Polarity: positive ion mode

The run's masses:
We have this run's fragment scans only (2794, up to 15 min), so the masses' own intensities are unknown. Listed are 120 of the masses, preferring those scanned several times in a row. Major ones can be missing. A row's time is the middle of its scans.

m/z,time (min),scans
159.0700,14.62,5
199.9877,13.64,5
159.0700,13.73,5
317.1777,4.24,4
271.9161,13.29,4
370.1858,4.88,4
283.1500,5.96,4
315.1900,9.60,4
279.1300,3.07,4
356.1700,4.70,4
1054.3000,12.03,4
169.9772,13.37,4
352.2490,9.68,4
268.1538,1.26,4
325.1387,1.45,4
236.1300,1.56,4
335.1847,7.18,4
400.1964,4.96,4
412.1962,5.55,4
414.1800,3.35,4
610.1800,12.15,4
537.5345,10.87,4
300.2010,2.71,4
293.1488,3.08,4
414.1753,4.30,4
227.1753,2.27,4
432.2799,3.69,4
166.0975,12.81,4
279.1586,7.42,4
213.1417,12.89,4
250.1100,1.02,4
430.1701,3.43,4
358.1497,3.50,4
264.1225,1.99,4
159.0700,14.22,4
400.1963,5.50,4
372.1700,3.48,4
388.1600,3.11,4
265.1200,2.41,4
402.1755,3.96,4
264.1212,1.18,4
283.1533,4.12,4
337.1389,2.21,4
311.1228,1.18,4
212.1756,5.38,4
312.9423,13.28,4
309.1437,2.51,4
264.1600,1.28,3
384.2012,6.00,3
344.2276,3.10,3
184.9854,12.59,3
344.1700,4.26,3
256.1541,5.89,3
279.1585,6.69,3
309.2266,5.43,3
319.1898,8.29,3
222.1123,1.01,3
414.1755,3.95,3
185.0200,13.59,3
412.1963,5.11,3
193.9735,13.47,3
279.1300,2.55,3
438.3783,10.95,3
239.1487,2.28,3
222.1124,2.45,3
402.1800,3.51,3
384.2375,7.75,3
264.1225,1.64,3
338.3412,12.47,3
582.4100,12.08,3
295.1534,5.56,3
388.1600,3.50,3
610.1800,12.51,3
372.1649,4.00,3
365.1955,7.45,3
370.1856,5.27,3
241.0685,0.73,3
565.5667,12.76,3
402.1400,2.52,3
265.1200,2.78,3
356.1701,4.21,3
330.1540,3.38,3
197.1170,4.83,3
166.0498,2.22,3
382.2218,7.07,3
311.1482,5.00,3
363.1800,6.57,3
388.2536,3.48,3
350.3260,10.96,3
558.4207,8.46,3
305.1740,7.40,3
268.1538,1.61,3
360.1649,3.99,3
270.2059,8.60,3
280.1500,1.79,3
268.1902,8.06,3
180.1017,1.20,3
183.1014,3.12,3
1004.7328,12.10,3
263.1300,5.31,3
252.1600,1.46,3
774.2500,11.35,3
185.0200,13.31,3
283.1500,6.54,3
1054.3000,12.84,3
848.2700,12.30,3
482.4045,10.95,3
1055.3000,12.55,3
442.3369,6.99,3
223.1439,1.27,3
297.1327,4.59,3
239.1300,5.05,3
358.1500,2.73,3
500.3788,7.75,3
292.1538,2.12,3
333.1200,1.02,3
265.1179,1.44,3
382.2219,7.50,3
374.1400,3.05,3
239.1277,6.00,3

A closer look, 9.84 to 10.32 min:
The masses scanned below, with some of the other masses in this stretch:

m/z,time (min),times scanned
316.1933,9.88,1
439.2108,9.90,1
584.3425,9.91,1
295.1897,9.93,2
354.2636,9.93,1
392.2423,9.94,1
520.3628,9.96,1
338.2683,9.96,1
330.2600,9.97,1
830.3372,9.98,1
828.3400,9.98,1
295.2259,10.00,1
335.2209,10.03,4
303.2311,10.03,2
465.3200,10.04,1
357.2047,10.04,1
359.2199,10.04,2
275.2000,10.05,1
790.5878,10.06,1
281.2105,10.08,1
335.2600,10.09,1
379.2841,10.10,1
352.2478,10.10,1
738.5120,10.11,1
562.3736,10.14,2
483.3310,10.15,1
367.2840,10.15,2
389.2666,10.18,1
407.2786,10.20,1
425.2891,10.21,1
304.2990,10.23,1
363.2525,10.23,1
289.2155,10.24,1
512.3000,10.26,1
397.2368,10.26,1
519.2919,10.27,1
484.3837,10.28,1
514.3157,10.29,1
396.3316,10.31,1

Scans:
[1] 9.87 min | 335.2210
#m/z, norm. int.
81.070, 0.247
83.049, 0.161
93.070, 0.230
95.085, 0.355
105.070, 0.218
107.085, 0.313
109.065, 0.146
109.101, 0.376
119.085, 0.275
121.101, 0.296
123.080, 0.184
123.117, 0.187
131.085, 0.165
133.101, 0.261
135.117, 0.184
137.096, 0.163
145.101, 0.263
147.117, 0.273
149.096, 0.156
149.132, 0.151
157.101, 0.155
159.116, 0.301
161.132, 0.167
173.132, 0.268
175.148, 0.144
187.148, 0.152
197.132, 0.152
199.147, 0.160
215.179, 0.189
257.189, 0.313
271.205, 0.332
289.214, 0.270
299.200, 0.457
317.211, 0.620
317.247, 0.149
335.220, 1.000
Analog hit: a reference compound | CC1CCC2(CO)C(C(=O)O)=CCCC2C1(C)CCC(CO)CCO | [M+H-2H2O]+ | delta +15.9949 | +O. Ion formula C20H31O4+. The scaffold is a hypothesis.
Peak assignments: 335.220 = C20H31O4+ precursor; 317.211 = C20H29O3+ loss of H2O; 299.200 = C20H27O2+ loss of 2 H2O; 271.205 = C19H27O+ loss of CH2O2 + H2O; 199.147 = C15H19+ loss of C5H12O4; 187.148 = C14H19+ loss of C6H12O4; 175.148 = C13H19+ loss of C7H12O4; 173.132 = C13H17+ loss of C7H14O4; 161.132 = C12H17+ loss of C8H14O4; 157.101 = C12H13+ loss of C8H18O4; 149.132 = C11H17+ loss of C9H14O4; 149.096 = C10H13O+ loss of C10H18O3; 147.117 = C11H15+ loss of C9H16O4; 137.096 = C9H13O+ loss of C11H18O3; 135.117 = C10H15+; 131.085 = C10H11+; 123.117 = C9H15+; 119.085 = C9H11+; 109.101 = C8H13+; 109.065 = C7H9O+; 107.085 = C8H11+; 105.070 = C8H9+; 95.085 = C7H11+; 93.070 = C7H9+; 83.049 = C5H7O+; 81.070 = C6H9+

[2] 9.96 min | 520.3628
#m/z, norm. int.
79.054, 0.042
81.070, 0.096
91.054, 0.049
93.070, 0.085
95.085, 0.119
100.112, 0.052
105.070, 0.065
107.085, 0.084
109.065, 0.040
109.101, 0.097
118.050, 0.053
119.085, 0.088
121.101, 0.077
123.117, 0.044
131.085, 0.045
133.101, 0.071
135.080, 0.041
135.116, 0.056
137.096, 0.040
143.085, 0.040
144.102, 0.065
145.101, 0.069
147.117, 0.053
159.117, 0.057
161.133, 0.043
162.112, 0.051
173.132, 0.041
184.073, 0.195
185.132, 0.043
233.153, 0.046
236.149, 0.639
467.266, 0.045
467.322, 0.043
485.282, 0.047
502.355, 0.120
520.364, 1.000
Lipid: LDGTS 20:5 (C30H49NO6, [M+H]+).
Peak assignments: 520.364 = C30H50NO6+ precursor; 236.149 = C10H22NO5+; 233.153 = C15H21O2+; 185.132 = C14H17+; 173.132 = C13H17+; 162.112 = C7H16NO3+; 161.133 = C12H17+; 147.117 = C11H15+; 144.102 = C7H14NO2+; 143.085 = C11H11+; 137.096 = C9H13O+; 135.116 = C10H15+; 131.085 = C10H11+; 123.117 = C9H15+; 119.085 = C9H11+; 118.050 = C4H8NO3+; 109.101 = C8H13+; 109.065 = C7H9O+; 107.085 = C8H11+; 105.070 = C8H9+; 100.112 = C6H14N+; 95.085 = C7H11+; 93.070 = C7H9+; 91.054 = C7H7+; 81.070 = C6H9+; 79.054 = C6H7+

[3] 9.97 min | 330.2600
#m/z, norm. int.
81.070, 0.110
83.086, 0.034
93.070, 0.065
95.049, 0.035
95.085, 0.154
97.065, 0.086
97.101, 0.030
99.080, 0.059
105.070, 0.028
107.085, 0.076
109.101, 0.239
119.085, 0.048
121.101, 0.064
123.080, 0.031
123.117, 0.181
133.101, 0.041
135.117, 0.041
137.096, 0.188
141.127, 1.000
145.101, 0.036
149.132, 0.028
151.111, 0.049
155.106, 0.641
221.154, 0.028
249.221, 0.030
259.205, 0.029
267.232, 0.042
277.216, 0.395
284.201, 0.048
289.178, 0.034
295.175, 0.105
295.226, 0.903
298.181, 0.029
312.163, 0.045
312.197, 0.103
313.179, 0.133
Small ions: 123.117 C9H15+, 109.101 C8H13+, 107.085 C8H11+, 99.080 C6H11O+, 97.065 C6H9O+, 95.085 C7H11+, 93.070 C7H9+, 81.070 C6H9+.

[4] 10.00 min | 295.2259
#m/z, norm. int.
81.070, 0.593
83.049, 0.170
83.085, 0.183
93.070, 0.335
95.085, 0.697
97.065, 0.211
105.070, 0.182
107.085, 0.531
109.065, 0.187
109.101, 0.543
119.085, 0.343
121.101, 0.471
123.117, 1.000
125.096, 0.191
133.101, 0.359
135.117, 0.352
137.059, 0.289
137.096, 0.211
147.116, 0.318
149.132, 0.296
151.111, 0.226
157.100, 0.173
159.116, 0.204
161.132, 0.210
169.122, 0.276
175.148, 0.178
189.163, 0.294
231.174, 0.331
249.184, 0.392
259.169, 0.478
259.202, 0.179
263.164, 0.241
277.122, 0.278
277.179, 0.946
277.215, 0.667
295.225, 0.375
The ion is C18H31O3+.
Peak assignments: 295.225 = C18H31O3+ precursor; 277.215 = C18H29O2+ loss of H2O; 249.184 = C16H25O2+ loss of C2H6O; 231.174 = C16H23O+; 189.163 = C14H21+ loss of C4H10O3; 175.148 = C13H19+ loss of C5H12O3; 169.122 = C10H17O2+ loss of C8H14O; 161.132 = C12H17+ loss of C6H14O3; 157.100 = C12H13+; 151.111 = C10H15O+ loss of C8H16O2; 149.132 = C11H17+ loss of C7H14O3; 147.116 = C11H15+ loss of C7H16O3; 137.096 = C9H13O+ loss of C9H18O2; 137.059 = C8H9O2+ loss of C10H22O; 135.117 = C10H15+ loss of C8H16O3; 125.096 = C8H13O+ loss of C10H18O2; 123.117 = C9H15+ loss of C9H16O3; 119.085 = C9H11+ loss of C9H20O3; 109.101 = C8H13+ loss of C10H18O3; 109.065 = C7H9O+ loss of C11H22O2; 107.085 = C8H11+ loss of C10H20O3; 105.070 = C8H9+ loss of C10H22O3; 97.065 = C6H9O+ loss of C12H22O2; 95.085 = C7H11+; 93.070 = C7H9+; 83.085 = C6H11+; 83.049 = C5H7O+; 81.070 = C6H9+

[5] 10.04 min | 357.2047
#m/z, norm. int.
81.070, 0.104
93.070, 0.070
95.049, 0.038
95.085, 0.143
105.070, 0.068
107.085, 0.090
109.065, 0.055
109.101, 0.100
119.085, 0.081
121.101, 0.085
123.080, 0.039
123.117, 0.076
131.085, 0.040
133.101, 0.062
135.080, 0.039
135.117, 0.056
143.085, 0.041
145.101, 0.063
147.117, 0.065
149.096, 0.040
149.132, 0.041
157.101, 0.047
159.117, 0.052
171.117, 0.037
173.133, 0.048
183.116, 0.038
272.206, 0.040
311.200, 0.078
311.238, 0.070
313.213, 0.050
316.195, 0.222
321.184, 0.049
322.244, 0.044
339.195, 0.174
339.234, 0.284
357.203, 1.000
Best ion formula, uncertain: C20H30NaO4+.
Peak assignments: 357.203 = C20H30NaO4+ precursor; 313.213 = C19H30NaO2+ loss of CO2; 183.116 = C14H15+; 173.133 = C13H17+ loss of C7H13NaO4; 171.117 = C13H15+ loss of C7H15NaO4; 157.101 = C12H13+; 149.132 = C11H17+; 149.096 = C10H13O+; 147.117 = C11H15+; 143.085 = C11H11+; 135.117 = C10H15+; 131.085 = C10H11+; 123.117 = C9H15+; 119.085 = C9H11+; 109.101 = C8H13+; 109.065 = C7H9O+; 107.085 = C8H11+; 105.070 = C8H9+; 95.085 = C7H11+; 95.049 = C6H7O+; 93.070 = C7H9+; 81.070 = C6H9+

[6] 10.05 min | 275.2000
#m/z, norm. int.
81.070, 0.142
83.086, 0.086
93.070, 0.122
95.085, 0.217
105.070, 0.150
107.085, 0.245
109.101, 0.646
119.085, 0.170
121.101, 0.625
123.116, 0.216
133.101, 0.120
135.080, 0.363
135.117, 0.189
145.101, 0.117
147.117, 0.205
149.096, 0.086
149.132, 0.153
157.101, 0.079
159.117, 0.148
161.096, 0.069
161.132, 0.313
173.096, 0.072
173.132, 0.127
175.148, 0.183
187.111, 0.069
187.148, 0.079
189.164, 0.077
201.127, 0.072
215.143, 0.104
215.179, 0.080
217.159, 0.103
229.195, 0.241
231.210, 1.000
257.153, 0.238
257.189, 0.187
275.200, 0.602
The ion is C18H27O2+.
Peak assignments: 275.200 = C18H27O2+ precursor; 257.189 = C18H25O+ loss of H2O; 231.210 = C17H27+ loss of CO2; 229.195 = C17H25+ loss of CH2O2; 217.159 = C15H21O+ loss of C3H6O; 215.179 = C16H23+ loss of C2H4O2; 215.143 = C15H19O+ loss of C3H8O; 201.127 = C14H17O+ loss of C4H10O; 189.164 = C14H21+ loss of C4H6O2; 187.148 = C14H19+ loss of C4H8O2; 187.111 = C13H15O+ loss of C5H12O; 175.148 = C13H19+ loss of C5H8O2; 173.132 = C13H17+ loss of C5H10O2; 173.096 = C12H13O+ loss of C6H14O; 161.132 = C12H17+ loss of C6H10O2; 161.096 = C11H13O+ loss of C7H14O; 157.101 = C12H13+ loss of C6H14O2; 149.132 = C11H17+ loss of C7H10O2; 149.096 = C10H13O+ loss of C8H14O; 147.117 = C11H15+ loss of C7H12O2; 135.117 = C10H15+ loss of C8H12O2; 123.116 = C9H15+ loss of C9H12O2; 119.085 = C9H11+ loss of C9H16O2; 109.101 = C8H13+ loss of C10H14O2; 107.085 = C8H11+ loss of C10H16O2; 105.070 = C8H9+ loss of C10H18O2; 95.085 = C7H11+ loss of C11H16O2; 93.070 = C7H9+ loss of C11H18O2; 83.086 = C6H11+ loss of C12H16O2; 81.070 = C6H9+ loss of C12H18O2

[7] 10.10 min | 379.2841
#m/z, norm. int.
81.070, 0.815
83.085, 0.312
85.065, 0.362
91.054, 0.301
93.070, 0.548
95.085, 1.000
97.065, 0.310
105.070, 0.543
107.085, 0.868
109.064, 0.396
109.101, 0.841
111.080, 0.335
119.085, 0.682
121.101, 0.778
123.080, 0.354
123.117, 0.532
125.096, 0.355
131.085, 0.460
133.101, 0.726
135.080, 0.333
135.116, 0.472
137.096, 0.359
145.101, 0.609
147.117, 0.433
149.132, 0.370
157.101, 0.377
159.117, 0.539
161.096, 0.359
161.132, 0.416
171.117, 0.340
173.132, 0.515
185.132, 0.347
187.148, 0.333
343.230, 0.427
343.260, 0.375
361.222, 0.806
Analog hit: Sterebin A | CC(=O)C=CC1C(C)(O)C(O)C(O)C2C(C)(C)CCCC21C | [M+H]+ | delta +68.0626 | +C5H8. Likely C23H38O4, observed as [M+H]+. The link is tentative.
Peak assignments: 187.148 = C14H19+ loss of C9H20O4; 185.132 = C14H17+; 173.132 = C13H17+; 171.117 = C13H15+; 161.132 = C12H17+; 157.101 = C12H13+; 149.132 = C11H17+; 147.117 = C11H15+; 137.096 = C9H13O+; 135.116 = C10H15+; 131.085 = C10H11+; 125.096 = C8H13O+; 123.117 = C9H15+; 119.085 = C9H11+; 111.080 = C7H11O+; 109.101 = C8H13+; 109.064 = C7H9O+; 107.085 = C8H11+; 105.070 = C8H9+; 97.065 = C6H9O+; 95.085 = C7H11+; 93.070 = C7H9+; 91.054 = C7H7+; 85.065 = C5H9O+; 83.085 = C6H11+; 81.070 = C6H9+

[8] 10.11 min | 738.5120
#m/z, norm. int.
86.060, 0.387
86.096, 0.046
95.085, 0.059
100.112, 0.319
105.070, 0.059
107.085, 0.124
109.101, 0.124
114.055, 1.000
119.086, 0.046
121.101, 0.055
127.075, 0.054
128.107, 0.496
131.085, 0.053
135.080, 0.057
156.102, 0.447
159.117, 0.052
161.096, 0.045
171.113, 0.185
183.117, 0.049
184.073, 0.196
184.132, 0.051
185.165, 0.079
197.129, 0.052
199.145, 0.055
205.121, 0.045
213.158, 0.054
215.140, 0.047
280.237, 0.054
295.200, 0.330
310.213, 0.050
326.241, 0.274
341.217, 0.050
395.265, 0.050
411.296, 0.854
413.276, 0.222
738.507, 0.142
[M+H]+ of C37H67N7O8. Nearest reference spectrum Ternatin, CCC(C)C1NC(=O)C(C(O)C(C)C)NC(=O)C(C)N(C)C(=O)C(C)N(C)C(=O)C(CC(C)C)NC(=O)C(CC(C)C)N(C)C(=O)C(C)N(C)C1=O; the fit is partial, so an isomer is as likely.
Peak assignments: 738.507 = C37H68N7O8+ precursor; 413.276 = C20H37N4O5+; 395.265 = C20H35N4O4+; 310.213 = C16H28N3O3+; 295.200 = C16H27N2O3+; 280.237 = C16H30N3O+; 197.129 = C10H17N2O2+; 185.165 = C10H21N2O+; 184.132 = C10H18NO2+; 171.113 = C8H15N2O2+; 156.102 = C8H14NO2+; 128.107 = C7H14NO+; 114.055 = C5H8NO2+; 100.112 = C6H14N+

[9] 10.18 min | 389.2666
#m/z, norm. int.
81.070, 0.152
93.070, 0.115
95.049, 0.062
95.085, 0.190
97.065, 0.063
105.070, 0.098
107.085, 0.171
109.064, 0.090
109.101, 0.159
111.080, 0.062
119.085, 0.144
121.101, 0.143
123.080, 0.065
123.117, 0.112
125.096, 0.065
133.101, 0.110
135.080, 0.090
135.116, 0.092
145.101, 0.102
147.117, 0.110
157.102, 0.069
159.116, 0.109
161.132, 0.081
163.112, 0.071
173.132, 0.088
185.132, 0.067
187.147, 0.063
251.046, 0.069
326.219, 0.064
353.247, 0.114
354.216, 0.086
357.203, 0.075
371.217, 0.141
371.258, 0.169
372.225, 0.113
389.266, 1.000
Best ion formula, uncertain: C24H37O4+.
Peak assignments: 389.266 = C24H37O4+ precursor; 371.258 = C24H35O3+ loss of H2O; 353.247 = C24H33O2+ loss of 2 H2O; 185.132 = C14H17+; 173.132 = C13H17+; 163.112 = C11H15O+; 161.132 = C12H17+; 157.102 = C12H13+; 147.117 = C11H15+; 135.116 = C10H15+; 125.096 = C8H13O+; 123.117 = C9H15+; 119.085 = C9H11+; 111.080 = C7H11O+; 109.101 = C8H13+; 109.064 = C7H9O+; 107.085 = C8H11+; 105.070 = C8H9+; 97.065 = C6H9O+; 95.085 = C7H11+; 95.049 = C6H7O+; 93.070 = C7H9+; 81.070 = C6H9+

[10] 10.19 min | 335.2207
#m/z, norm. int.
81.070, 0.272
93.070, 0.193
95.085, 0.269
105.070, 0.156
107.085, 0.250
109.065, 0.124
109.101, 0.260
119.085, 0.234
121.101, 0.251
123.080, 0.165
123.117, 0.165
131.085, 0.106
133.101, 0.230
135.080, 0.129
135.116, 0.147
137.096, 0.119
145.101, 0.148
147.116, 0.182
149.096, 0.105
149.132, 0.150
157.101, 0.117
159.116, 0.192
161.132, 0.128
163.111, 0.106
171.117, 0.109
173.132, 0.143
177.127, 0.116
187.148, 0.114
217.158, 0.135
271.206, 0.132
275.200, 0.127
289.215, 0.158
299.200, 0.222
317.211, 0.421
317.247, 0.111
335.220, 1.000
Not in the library, but it fragments like 6-Oxocativic acid (CC1=CC(=O)C2C(C)(C)CCCC2(C)C1CCC(C)CC(=O)O) offset by +13.9793 = +O -H2. That gives C20H30O4 ([M+H]+). Reads as CH2 oxidized to a carbonyl. Treat the relationship as a lead only.
Peak assignments: 335.220 = C20H31O4+ precursor; 317.211 = C20H29O3+ loss of H2O; 299.200 = C20H27O2+ loss of 2 H2O; 289.215 = C19H29O2+ loss of CH2O2; 271.206 = C19H27O+ loss of CH2O2 + H2O; 187.148 = C14H19+ loss of C6H12O4; 177.127 = C12H17O+ loss of C8H14O3; 173.132 = C13H17+ loss of C7H14O4; 163.111 = C11H15O+ loss of C9H16O3; 161.132 = C12H17+ loss of C8H14O4; 149.132 = C11H17+ loss of C9H14O4; 149.096 = C10H13O+ loss of C10H18O3; 147.116 = C11H15+ loss of C9H16O4; 137.096 = C9H13O+ loss of C11H18O3; 135.116 = C10H15+; 131.085 = C10H11+; 123.117 = C9H15+; 119.085 = C9H11+; 109.101 = C8H13+; 109.065 = C7H9O+; 107.085 = C8H11+; 105.070 = C8H9+; 95.085 = C7H11+; 93.070 = C7H9+; 81.070 = C6H9+

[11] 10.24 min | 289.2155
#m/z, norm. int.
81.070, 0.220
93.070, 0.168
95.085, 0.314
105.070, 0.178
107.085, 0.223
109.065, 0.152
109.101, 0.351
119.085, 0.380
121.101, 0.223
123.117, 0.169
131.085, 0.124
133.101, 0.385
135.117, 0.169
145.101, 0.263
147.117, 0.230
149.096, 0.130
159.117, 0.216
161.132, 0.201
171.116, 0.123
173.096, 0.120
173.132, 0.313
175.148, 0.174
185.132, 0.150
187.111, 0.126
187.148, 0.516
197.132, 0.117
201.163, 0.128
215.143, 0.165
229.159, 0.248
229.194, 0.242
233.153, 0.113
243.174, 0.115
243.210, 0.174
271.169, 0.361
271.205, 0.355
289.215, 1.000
The ion is C19H29O2+.
Peak assignments: 289.215 = C19H29O2+ precursor; 271.205 = C19H27O+ loss of H2O; 243.210 = C18H27+ loss of CH2O2; 243.174 = C17H23O+ loss of C2H6O; 233.153 = C15H21O2+ loss of C4H8; 229.194 = C17H25+ loss of C2H4O2; 229.159 = C16H21O+ loss of C3H8O; 215.143 = C15H19O+ loss of C4H10O; 201.163 = C15H21+ loss of C4H8O2; 187.148 = C14H19+ loss of C5H10O2; 187.111 = C13H15O+ loss of C6H14O; 185.132 = C14H17+ loss of C5H12O2; 175.148 = C13H19+ loss of C6H10O2; 173.132 = C13H17+ loss of C6H12O2; 173.096 = C12H13O+ loss of C7H16O; 171.116 = C13H15+ loss of C6H14O2; 161.132 = C12H17+ loss of C7H12O2; 149.096 = C10H13O+ loss of C9H16O; 147.117 = C11H15+ loss of C8H14O2; 135.117 = C10H15+ loss of C9H14O2; 131.085 = C10H11+ loss of C9H18O2; 123.117 = C9H15+ loss of C10H14O2; 119.085 = C9H11+ loss of C10H18O2; 109.101 = C8H13+ loss of C11H16O2; 109.065 = C7H9O+ loss of C12H20O; 107.085 = C8H11+ loss of C11H18O2; 105.070 = C8H9+ loss of C11H20O2; 95.085 = C7H11+ loss of C12H18O2; 93.070 = C7H9+ loss of C12H20O2; 81.070 = C6H9+

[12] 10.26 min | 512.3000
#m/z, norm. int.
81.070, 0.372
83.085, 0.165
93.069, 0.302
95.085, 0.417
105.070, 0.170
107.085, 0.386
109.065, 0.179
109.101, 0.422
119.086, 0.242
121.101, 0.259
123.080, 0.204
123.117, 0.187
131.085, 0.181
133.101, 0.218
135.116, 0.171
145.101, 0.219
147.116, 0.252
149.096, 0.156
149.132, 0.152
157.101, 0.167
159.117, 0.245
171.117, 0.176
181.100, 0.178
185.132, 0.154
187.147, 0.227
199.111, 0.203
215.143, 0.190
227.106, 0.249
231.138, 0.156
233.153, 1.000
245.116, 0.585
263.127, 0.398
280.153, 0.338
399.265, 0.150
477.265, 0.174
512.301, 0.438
Best ion formula, uncertain: C30H42NO6+.
Peak assignments: 512.301 = C30H42NO6+ precursor; 263.127 = C15H19O4+; 245.116 = C15H17O3+; 233.153 = C15H21O2+; 231.138 = C15H19O2+; 227.106 = C15H15O2+; 215.143 = C15H19O+; 199.111 = C14H15O+; 187.147 = C14H19+; 185.132 = C14H17+; 181.100 = C14H13+; 171.117 = C13H15+; 157.101 = C12H13+; 149.132 = C11H17+; 149.096 = C10H13O+; 147.116 = C11H15+; 135.116 = C10H15+; 131.085 = C10H11+; 123.117 = C9H15+; 119.086 = C9H11+; 109.101 = C8H13+; 109.065 = C7H9O+; 107.085 = C8H11+; 105.070 = C8H9+; 95.085 = C7H11+; 93.069 = C7H9+; 83.085 = C6H11+; 81.070 = C6H9+

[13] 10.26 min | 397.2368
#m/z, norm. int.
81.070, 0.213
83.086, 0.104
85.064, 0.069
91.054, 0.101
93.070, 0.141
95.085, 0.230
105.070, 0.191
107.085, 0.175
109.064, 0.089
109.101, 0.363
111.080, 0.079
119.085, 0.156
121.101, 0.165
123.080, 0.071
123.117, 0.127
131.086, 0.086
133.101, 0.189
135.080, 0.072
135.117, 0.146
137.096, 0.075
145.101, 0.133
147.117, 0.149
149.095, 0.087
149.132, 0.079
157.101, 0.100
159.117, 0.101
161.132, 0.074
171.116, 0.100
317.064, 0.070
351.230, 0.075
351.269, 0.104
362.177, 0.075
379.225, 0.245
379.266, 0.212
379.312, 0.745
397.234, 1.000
The ion is C25H33O4+.
Peak assignments: 397.234 = C25H33O4+ precursor; 379.225 = C25H31O3+ loss of H2O; 351.230 = C24H31O2+ loss of CH2O2; 171.116 = C13H15+; 161.132 = C12H17+; 157.101 = C12H13+; 149.132 = C11H17+; 149.095 = C10H13O+; 147.117 = C11H15+; 137.096 = C9H13O+; 135.117 = C10H15+; 131.086 = C10H11+; 123.117 = C9H15+; 119.085 = C9H11+; 111.080 = C7H11O+; 109.101 = C8H13+; 109.064 = C7H9O+; 107.085 = C8H11+; 105.070 = C8H9+; 95.085 = C7H11+; 93.070 = C7H9+; 91.054 = C7H7+; 85.064 = C5H9O+; 83.086 = C6H11+; 81.070 = C6H9+

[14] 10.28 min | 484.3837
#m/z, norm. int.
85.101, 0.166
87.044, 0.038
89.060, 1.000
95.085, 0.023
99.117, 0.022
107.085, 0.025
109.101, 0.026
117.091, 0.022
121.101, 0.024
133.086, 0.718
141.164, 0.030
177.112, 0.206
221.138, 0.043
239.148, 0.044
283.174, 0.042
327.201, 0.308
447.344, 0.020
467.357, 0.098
Likely formula C24H50O8 ([M+NH4]+, ion C24H54NO8+).
Peak assignments: 467.357 = C24H51O8+ loss of NH3; 327.201 = C14H31O8+ loss of C10H23N; 283.174 = C12H27O7+; 239.148 = C10H23O6+; 221.138 = C10H21O5+; 177.112 = C8H17O4+; 89.060 = C4H9O2+; 85.101 = C6H13+
Structure candidates for C24H50O8 [M+NH4]+, most likely first: CCCCCCCCCCOCCOCCOCCOCCOCCOCCOCCO, p=0.50; something else, p=0.50

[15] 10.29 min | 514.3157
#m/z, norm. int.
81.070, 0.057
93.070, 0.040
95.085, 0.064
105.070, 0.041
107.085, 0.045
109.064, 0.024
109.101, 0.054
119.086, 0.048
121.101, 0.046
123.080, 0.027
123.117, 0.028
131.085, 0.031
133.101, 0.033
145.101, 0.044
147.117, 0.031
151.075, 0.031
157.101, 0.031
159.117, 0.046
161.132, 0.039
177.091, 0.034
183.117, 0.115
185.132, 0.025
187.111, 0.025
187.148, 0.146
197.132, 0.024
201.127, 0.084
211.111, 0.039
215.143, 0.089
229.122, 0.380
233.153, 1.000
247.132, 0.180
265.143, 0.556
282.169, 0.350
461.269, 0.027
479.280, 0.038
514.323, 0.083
The ion is C30H44NO6+.
Peak assignments: 282.169 = C15H24NO4+; 265.143 = C15H21O4+; 247.132 = C15H19O3+; 233.153 = C15H21O2+; 229.122 = C15H17O2+; 215.143 = C15H19O+; 201.127 = C14H17O+; 187.148 = C14H19+; 183.117 = C14H15+; 119.086 = C9H11+; 109.101 = C8H13+; 107.085 = C8H11+; 105.070 = C8H9+; 95.085 = C7H11+; 93.070 = C7H9+; 81.070 = C6H9+

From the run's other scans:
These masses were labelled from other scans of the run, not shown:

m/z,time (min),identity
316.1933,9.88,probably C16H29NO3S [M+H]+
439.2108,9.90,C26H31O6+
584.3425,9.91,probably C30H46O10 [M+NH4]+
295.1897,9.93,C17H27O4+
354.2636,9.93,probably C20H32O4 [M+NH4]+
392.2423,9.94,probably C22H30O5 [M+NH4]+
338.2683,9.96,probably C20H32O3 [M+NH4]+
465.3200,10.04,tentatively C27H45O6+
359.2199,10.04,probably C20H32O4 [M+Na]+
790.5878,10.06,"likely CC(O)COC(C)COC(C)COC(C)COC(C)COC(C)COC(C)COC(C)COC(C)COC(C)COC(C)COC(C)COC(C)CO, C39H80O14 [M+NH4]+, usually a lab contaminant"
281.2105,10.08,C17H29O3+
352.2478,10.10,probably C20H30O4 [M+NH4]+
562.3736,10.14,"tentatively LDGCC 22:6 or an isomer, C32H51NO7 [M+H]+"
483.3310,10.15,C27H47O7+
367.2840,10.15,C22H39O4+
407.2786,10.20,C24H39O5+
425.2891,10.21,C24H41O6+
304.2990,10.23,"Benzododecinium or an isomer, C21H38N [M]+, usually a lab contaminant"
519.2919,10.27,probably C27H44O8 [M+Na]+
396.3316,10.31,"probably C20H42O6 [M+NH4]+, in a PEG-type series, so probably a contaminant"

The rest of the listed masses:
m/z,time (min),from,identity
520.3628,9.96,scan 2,"LDGTS 20:5, C30H49NO6 [M+H]+"
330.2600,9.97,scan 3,unknown
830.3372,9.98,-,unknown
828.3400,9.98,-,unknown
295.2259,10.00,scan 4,C18H31O3+
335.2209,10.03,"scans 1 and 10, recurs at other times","probably C20H30O4 [M+H]+ (perhaps background, or a peak's tail)"
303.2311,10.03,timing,probably [M+H-H2O]+ of the molecule that gives 338.2683 (C20H32O3)
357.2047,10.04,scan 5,tentatively C20H30NaO4+
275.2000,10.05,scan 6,C18H27O2+
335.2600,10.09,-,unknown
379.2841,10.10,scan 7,probably C23H38O4 [M+H]+
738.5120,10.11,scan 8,"tentatively Ternatin or an isomer, C37H67N7O8 [M+H]+"
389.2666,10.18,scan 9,tentatively C24H37O4+
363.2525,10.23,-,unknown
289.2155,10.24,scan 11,C19H29O2+
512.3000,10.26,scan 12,tentatively C30H42NO6+
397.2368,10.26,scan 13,C25H33O4+
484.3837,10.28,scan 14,"probably C24H50O8 [M+NH4]+, in a PEG-type series, so probably a contaminant"
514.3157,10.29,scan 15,C30H44NO6+

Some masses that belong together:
- At 9.96 min, 2 masses probably come from one molecule, C20H32O3: 338.2683 [M+NH4]+ and 303.2311 [M+H-H2O]+.